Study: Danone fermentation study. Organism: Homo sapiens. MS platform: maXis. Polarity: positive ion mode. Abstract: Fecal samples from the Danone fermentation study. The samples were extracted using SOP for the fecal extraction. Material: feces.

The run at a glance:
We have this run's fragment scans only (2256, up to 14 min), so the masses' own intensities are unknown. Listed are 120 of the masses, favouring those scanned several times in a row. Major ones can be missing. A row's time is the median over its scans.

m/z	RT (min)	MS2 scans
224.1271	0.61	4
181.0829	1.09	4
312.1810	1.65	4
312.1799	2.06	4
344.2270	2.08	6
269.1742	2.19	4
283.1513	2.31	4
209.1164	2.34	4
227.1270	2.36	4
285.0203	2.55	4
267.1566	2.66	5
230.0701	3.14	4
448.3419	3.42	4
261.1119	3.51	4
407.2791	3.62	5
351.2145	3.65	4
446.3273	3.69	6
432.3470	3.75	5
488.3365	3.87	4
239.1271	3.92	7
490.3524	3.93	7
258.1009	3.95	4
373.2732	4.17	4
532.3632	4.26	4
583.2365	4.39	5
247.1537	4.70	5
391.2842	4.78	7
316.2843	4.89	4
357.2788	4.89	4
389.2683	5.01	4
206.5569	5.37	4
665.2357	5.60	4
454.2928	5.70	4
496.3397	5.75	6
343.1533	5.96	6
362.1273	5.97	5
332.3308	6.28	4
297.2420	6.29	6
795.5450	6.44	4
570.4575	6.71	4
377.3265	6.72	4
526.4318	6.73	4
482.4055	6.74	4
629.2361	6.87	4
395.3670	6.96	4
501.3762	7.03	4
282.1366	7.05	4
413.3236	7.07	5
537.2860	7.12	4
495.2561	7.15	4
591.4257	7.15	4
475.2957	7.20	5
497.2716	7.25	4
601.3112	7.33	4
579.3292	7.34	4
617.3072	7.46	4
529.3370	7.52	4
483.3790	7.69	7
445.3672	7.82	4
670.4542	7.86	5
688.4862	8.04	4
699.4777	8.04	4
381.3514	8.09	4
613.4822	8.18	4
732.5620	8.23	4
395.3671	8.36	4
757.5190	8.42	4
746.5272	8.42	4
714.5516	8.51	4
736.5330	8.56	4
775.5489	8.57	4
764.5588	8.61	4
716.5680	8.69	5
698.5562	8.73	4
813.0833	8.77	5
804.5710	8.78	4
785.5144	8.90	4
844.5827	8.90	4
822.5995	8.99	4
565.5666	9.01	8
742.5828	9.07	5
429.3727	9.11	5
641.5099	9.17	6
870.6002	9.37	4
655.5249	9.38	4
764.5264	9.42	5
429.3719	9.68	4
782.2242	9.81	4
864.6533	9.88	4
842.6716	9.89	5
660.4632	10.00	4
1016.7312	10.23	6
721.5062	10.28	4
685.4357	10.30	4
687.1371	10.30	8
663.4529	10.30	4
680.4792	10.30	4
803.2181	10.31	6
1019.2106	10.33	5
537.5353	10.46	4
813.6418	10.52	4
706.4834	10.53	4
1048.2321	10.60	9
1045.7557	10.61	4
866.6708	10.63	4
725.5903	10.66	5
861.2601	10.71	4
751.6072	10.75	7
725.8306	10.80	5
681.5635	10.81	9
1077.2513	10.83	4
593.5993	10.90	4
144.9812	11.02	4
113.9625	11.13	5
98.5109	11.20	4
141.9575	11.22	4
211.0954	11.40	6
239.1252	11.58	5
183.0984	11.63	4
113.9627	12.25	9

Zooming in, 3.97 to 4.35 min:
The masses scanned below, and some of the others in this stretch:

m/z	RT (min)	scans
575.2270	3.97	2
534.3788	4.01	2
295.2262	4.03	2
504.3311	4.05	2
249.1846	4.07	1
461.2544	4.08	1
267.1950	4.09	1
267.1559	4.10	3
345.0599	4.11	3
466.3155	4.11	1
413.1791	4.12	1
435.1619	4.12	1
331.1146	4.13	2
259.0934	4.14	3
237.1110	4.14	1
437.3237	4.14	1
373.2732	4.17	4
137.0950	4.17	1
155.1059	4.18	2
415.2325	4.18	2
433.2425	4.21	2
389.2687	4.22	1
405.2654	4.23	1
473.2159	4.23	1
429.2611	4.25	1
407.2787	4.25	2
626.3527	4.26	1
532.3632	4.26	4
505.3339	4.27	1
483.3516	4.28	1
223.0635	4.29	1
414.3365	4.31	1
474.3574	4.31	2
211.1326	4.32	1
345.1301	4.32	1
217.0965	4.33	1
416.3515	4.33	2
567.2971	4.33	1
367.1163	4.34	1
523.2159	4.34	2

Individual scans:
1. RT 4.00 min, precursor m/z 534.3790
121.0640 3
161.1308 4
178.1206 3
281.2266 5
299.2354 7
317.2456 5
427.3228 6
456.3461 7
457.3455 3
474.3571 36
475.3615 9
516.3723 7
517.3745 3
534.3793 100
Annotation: Ion C31H52NO6+, likely [M+H]+ of C31H51NO6; structure open. (p = 0.73).
Peak formulas, by exact mass: 121.0640 C8H9O+; 161.1308 C12H17+; 299.2354 C21H31O+; 317.2456 C21H33O2+; 456.3461 C29H46NO3+ (loss of C2H6O3); 474.3571 C29H48NO4+ (loss of C2H4O2); 534.3793 C31H52NO6+ precursor

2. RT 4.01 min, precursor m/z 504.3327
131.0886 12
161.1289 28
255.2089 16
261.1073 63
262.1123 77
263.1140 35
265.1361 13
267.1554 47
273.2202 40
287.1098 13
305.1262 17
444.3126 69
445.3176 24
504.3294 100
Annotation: Tentative composition C29H46NO6+. A better scan would help confirm this.

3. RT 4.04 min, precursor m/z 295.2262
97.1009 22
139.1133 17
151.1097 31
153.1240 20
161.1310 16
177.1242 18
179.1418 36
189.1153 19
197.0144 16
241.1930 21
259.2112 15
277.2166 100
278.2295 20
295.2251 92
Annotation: The ion is C18H31O3+.

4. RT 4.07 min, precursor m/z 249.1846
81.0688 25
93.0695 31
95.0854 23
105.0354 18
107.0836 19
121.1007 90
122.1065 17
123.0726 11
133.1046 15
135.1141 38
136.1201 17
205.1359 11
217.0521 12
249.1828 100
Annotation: The ion is C16H25O2+. (p = 0.99).
Peak formulas, by exact mass: 81.0688 C6H9+ (loss of C10H16O2); 93.0695 C7H9+ (loss of C9H16O2); 95.0854 C7H11+ (loss of C9H14O2); 121.1007 C9H13+ (loss of C7H12O2); 249.1828 C16H25O2+ precursor

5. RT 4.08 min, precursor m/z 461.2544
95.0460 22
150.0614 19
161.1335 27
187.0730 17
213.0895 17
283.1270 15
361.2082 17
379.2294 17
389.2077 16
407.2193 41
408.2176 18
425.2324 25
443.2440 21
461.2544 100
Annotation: Precursor loses 2 H2O to 425.2324, 3 H2O to 407.2193.

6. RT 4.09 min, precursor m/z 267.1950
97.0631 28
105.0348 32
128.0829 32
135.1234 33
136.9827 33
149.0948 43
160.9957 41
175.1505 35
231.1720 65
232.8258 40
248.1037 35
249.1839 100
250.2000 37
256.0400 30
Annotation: The ion is C16H27O3+.

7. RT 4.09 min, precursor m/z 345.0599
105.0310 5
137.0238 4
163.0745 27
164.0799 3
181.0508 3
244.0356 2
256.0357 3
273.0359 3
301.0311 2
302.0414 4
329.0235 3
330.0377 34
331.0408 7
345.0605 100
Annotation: The ion is C17H13O8+. A better scan would help confirm this.

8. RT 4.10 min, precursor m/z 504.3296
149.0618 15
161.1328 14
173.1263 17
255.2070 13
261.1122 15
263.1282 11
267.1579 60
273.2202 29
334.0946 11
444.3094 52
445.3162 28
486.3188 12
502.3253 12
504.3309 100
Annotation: Tentative composition C29H46NO6+. A better scan would help confirm this.

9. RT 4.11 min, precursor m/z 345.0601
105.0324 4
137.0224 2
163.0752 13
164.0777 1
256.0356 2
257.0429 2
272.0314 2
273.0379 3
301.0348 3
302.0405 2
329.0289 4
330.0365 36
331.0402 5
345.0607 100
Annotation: Ion C17H13O8+, likely [M+H]+ of C17H12O8; structure open. (p = 0.95). Likely class: Flavonoids.
Candidates for C17H12O8 [M+H]+, with the chance of each: 5,3',4'-Trihydroxy-3-methoxy-6,7-methylenedioxyflavone, COc1c(-c2ccc(O)c(O)c2)oc2cc3c(c(O)c2c1=O)OCO3 (0.48); Wharangin, COc1c(-c2ccc(O)c(O)c2)oc2c3c(cc(O)c2c1=O)OCO3 (0.06); something else (0.46)
Peak formulas, by exact mass: 105.0324 C7H5O+; 137.0224 C7H5O3+; 257.0429 C14H9O5+ (loss of C3H4O3); 273.0379 C14H9O6+ (loss of C3H4O2); 329.0289 C16H9O8+ (loss of CH4); 330.0365 C16H10O8+•; 345.0607 C17H13O8+ precursor

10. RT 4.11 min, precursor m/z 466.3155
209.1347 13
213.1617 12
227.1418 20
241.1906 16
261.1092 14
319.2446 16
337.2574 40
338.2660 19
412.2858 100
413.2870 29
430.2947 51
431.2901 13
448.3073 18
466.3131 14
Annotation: [M+H]+ of C26H43NO6, probably glycocholic acid, CC(CCC(=O)NCC(=O)O)C1CCC2C3C(O)CC4CC(O)CCC4(C)C3CC(O)C12C.

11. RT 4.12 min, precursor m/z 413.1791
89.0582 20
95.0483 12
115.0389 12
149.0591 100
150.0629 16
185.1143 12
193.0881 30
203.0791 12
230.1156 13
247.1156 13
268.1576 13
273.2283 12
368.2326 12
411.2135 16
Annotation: Tentative composition C21H25N4O5+. A better scan would help confirm this. (p = 0.72).
Peak formulas, by exact mass: 95.0483 C6H7O+; 115.0389 C5H7O3+; 149.0591 C9H9O2+; 193.0881 C14H11N+•; 230.1156 C14H16NO2+ (loss of C7H9N3O3)

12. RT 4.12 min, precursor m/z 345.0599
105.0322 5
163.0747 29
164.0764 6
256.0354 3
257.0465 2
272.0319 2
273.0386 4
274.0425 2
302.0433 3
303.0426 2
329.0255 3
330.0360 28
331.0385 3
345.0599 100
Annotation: The ion is C17H13O8+. A better scan would help confirm this. (p = 0.94).
Peak formulas, by exact mass: 105.0322 C7H5O+; 273.0386 C14H9O6+ (loss of C3H4O2); 329.0255 C16H9O8+ (loss of CH4); 330.0360 C16H10O8+•; 345.0599 C17H13O8+ precursor

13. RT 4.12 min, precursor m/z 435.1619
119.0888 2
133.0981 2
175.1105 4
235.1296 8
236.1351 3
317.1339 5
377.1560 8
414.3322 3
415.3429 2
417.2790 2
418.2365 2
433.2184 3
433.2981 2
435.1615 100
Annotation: Tentative composition C20H28NaO9+.

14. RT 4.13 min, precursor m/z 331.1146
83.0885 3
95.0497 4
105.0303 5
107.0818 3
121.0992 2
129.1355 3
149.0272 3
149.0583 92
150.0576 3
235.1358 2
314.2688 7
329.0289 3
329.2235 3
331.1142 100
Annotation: Tentative composition C16H20NaO6+. (p = 0.84).
Peak formulas, by exact mass: 105.0303 C5H6NaO+; 149.0583 C9H9O2+ (loss of C7H11NaO4); 331.1142 C16H20NaO6+ precursor

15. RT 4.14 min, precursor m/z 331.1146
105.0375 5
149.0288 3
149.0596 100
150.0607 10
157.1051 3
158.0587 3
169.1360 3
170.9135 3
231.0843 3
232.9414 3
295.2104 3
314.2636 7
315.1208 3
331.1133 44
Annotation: Tentative composition C16H20NaO6+. (p = 0.63).
Peak formulas, by exact mass: 149.0596 C9H9O2+ (loss of C7H11NaO4); 331.1133 C16H20NaO6+ precursor

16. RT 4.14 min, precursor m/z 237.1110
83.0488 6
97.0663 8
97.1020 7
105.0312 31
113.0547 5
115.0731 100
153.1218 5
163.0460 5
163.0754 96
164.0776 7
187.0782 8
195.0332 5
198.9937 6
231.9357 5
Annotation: The ion is C13H17O4+. A better scan would help confirm this. Much of the strong signal is not assigned to this ion.

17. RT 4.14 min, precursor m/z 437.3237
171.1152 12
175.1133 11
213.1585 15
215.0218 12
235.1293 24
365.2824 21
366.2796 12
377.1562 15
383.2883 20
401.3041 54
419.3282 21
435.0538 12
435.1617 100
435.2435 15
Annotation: Tentative composition C26H45O5+. A better scan would help confirm this.

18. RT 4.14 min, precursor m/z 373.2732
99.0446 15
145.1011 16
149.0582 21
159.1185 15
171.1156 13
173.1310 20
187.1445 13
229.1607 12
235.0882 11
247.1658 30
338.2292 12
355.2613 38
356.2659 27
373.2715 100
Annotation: The ion is C24H37O3+.

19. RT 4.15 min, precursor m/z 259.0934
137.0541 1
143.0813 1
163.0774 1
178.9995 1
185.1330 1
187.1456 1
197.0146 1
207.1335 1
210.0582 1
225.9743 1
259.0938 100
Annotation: Tentative composition C13H16NaO4+. A better scan would help confirm this.

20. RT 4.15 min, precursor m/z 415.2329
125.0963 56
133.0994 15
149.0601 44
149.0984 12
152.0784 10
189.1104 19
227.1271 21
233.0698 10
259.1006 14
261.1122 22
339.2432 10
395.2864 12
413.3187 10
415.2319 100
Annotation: Tentative composition C21H35O8+. A better scan would help confirm this.

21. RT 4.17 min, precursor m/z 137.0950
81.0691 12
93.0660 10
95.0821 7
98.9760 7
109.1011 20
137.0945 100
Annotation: Ion C9H13O+, likely [M+H]+ of C9H12O; structure open. (p = 0.73).
Peak formulas, by exact mass: 81.0691 C6H9+ (loss of C3H4O); 109.1011 C8H13+ (loss of CO); 137.0945 C9H13O+ precursor

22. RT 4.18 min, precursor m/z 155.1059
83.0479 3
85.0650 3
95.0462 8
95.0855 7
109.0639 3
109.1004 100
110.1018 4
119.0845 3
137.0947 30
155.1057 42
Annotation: Ion C9H15O2+, likely [M+H]+ of C9H14O2; structure open. (p = 0.97).
Candidates for C9H14O2 [M+H]+, with the chance of each: 2-nonen-4-olide, CCCCCC1C=CC(=O)O1 (0.26); 2-butan-2-yl-2,3-dihydropyran-6-one, CCC(C)C1CC=CC(=O)O1 (0.05); 2-butyl-3-methyl-2H-furan-5-one, CCCCC1OC(=O)C=C1C (0.03); something else (0.66)
Peak formulas, by exact mass: 95.0855 C7H11+ (loss of C2H4O2); 109.1004 C8H13+ (loss of CH2O2); 137.0947 C9H13O+ (loss of H2O); 155.1057 C9H15O2+ precursor

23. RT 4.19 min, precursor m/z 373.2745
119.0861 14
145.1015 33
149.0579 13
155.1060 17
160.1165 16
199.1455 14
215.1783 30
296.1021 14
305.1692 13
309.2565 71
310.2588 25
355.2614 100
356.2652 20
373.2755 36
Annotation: The ion is C24H37O3+.

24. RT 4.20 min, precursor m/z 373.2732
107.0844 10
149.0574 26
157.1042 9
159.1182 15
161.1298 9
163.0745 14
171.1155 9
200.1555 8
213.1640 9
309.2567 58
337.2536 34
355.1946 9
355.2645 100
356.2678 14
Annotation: The ion is C24H37O3+.

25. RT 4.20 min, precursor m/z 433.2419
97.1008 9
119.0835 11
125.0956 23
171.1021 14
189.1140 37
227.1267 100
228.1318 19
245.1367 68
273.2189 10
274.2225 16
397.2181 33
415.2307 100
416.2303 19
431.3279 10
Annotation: Tentative composition C21H37O9+.
Peak formulas, by exact mass: 97.1008 C7H13+; 125.0956 C8H13O+; 227.1267 C12H19O4+; 245.1367 C12H21O5+ (loss of C9H16O4); 273.2189 C19H29O+; 397.2181 C21H33O7+ (loss of 2 H2O); 415.2307 C21H35O8+ (loss of H2O)

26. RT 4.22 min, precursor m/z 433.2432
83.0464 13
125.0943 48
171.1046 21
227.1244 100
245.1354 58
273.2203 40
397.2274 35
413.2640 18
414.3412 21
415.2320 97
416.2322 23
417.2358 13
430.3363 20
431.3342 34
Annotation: The ion is C21H37O9+. A better scan would help confirm this. Much of the strong signal is not assigned to this ion.

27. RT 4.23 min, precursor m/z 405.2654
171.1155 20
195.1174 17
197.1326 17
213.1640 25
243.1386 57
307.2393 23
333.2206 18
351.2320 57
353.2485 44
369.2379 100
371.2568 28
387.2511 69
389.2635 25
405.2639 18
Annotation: Tentative composition C24H37O5+. This ion alone may not settle the call.

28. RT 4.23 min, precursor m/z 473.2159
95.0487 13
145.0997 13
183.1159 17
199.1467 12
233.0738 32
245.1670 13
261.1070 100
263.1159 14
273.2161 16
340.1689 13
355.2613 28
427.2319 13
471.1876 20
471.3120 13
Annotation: Tentative composition C26H33O8+. A better scan would help confirm this. Much of the strong signal is not assigned to this ion.

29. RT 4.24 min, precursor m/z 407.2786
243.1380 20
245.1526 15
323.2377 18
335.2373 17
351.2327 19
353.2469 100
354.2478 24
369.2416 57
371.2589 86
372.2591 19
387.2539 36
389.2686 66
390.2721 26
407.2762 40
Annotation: The ion is C24H39O5+. A better scan would help confirm this.

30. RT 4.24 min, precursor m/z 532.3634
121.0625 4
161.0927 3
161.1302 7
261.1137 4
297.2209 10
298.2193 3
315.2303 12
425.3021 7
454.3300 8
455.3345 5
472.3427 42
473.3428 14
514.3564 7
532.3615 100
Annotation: Tentative composition C31H50NO6+. A better scan would help confirm this.

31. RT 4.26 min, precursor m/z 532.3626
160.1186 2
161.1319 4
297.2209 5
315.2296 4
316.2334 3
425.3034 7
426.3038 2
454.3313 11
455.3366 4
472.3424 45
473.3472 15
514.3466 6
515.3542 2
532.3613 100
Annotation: Tentative composition C31H50NO6+.

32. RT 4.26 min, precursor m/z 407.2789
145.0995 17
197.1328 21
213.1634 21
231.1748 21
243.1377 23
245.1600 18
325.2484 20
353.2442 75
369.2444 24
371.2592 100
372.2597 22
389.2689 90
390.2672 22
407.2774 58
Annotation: The ion is C24H39O5+. A better scan would help confirm this.

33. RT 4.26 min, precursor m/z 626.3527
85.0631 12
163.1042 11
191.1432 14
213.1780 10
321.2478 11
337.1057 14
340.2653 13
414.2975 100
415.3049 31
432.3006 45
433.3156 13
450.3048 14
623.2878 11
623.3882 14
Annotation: Ion C32H52NO11+, likely [M+H]+ of C32H51NO11; structure open. (p = 0.87). Likely class: Steroids and steroid derivatives.
Candidates for C32H51NO11 [M+H]+, with the chance of each: Glycochenodeoxycholic acid 3-glucuronide, CC(CCC(=O)NCC(=O)O)C1CCC2C3C(O)CC4CC(OC5OC(C(=O)O)C(O)C(O)C5O)CCC4(C)C3CCC12C (0.29); CC(CCC(=O)NCC(=O)O)C1CCC2C3CCC4CC(OC5OC(C(=O)O)C(O)C(O)C5O)CCC4(C)C3CC(O)C12C (in silico) (0.03); something else (0.68)
Peak formulas, by exact mass: 337.1057 C20H17O5+; 414.2975 C26H40NO3+; 415.3049 C23H43O6+; 432.3006 C30H40O2+•; 450.3048 C22H44NO8+ (loss of C10H8O3)

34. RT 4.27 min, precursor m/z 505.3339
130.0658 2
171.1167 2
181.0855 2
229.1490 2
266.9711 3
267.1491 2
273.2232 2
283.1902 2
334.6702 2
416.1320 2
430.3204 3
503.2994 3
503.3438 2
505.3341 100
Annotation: Tentative composition C24H50NaO9+. This ion alone may not settle the call.

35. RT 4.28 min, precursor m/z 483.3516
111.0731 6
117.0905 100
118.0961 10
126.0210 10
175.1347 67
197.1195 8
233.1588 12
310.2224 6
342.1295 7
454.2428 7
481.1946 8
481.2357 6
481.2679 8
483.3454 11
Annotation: [M+H]+ of C24H50O9, probably PPG (8), CC(O)COC(C)COC(C)COC(C)COC(C)COC(C)COC(C)COC(C)CO. (p = 0.83).
Candidates for C24H50O9 [M+H]+, with the chance of each: PPG (8), CC(O)COC(C)COC(C)COC(C)COC(C)COC(C)COC(C)COC(C)CO (0.83); CC(O)COC(C)COC(C)COC(C)COCC(C)OCC(C)OCC(C)OCC(C)O (0.05); something else (0.12)
Peak formulas, by exact mass: 117.0905 C6H13O2+; 483.3454 C24H51O9+ precursor

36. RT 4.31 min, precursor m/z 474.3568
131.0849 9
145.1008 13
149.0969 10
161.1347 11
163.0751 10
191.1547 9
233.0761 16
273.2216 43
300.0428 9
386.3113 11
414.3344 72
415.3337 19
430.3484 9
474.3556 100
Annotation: Tentative composition C29H48NO4+.

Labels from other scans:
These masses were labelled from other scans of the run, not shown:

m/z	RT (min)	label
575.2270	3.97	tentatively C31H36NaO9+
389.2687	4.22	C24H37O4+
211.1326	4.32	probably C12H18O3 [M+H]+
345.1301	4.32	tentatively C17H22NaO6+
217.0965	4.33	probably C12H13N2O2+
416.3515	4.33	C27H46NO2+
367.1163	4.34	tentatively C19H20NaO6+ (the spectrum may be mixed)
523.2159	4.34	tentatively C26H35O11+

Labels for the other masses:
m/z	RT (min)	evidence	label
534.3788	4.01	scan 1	probably C31H51NO6 [M+H]+
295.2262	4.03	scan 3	probably C18H31O3+
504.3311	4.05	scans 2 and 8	tentatively C29H46NO6+
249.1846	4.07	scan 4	C16H25O2+
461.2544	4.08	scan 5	unlabelled
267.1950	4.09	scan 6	probably C16H27O3+
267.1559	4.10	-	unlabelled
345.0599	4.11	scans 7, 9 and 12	probably C17H12O8 [M+H]+
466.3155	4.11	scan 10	likely glycocholic acid, C26H43NO6 [M+H]+
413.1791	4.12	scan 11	tentatively C21H25N4O5+
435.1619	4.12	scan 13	tentatively C20H28NaO9+
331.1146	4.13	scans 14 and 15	tentatively C16H20NaO6+
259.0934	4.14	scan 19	tentatively C13H16NaO4+
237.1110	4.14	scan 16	probably C13H17O4+ (the spectrum may be mixed)
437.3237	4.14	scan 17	tentatively C26H45O5+
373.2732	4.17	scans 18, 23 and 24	probably C24H37O3+
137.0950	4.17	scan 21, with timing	probably [M+H-H2O]+ of the molecule that gives 155.1059 (C9H14O2)
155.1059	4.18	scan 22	probably C9H14O2 [M+H]+
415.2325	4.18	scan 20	tentatively C21H35O8+
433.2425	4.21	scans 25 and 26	tentatively C21H37O9+
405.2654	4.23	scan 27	tentatively C24H37O5+
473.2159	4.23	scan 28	tentatively C26H33O8+ (the spectrum may be mixed)
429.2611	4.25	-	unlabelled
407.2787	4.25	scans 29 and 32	probably C24H39O5+
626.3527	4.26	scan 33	probably C32H51NO11 [M+H]+
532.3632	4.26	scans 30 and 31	tentatively C31H50NO6+
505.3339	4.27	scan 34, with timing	probably [M+Na]+ of the molecule that gives 483.3516 (likely PPG (8)), usually a lab contaminant
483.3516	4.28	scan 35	likely PPG (8), C24H50O9 [M+H]+, usually a lab contaminant
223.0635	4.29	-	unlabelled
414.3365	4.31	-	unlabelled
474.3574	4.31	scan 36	tentatively C29H48NO4+
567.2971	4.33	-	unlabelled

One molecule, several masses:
- At 4.18 min, 2 masses probably come from one molecule, C9H14O2: 155.1059 [M+H]+ and 137.0950 [M+H-H2O]+.
- At 4.28 min, 2 masses probably come from one molecule, likely PPG (8) (C24H50O9), usually a lab contaminant: 483.3516 [M+H]+ and 505.3339 [M+Na]+.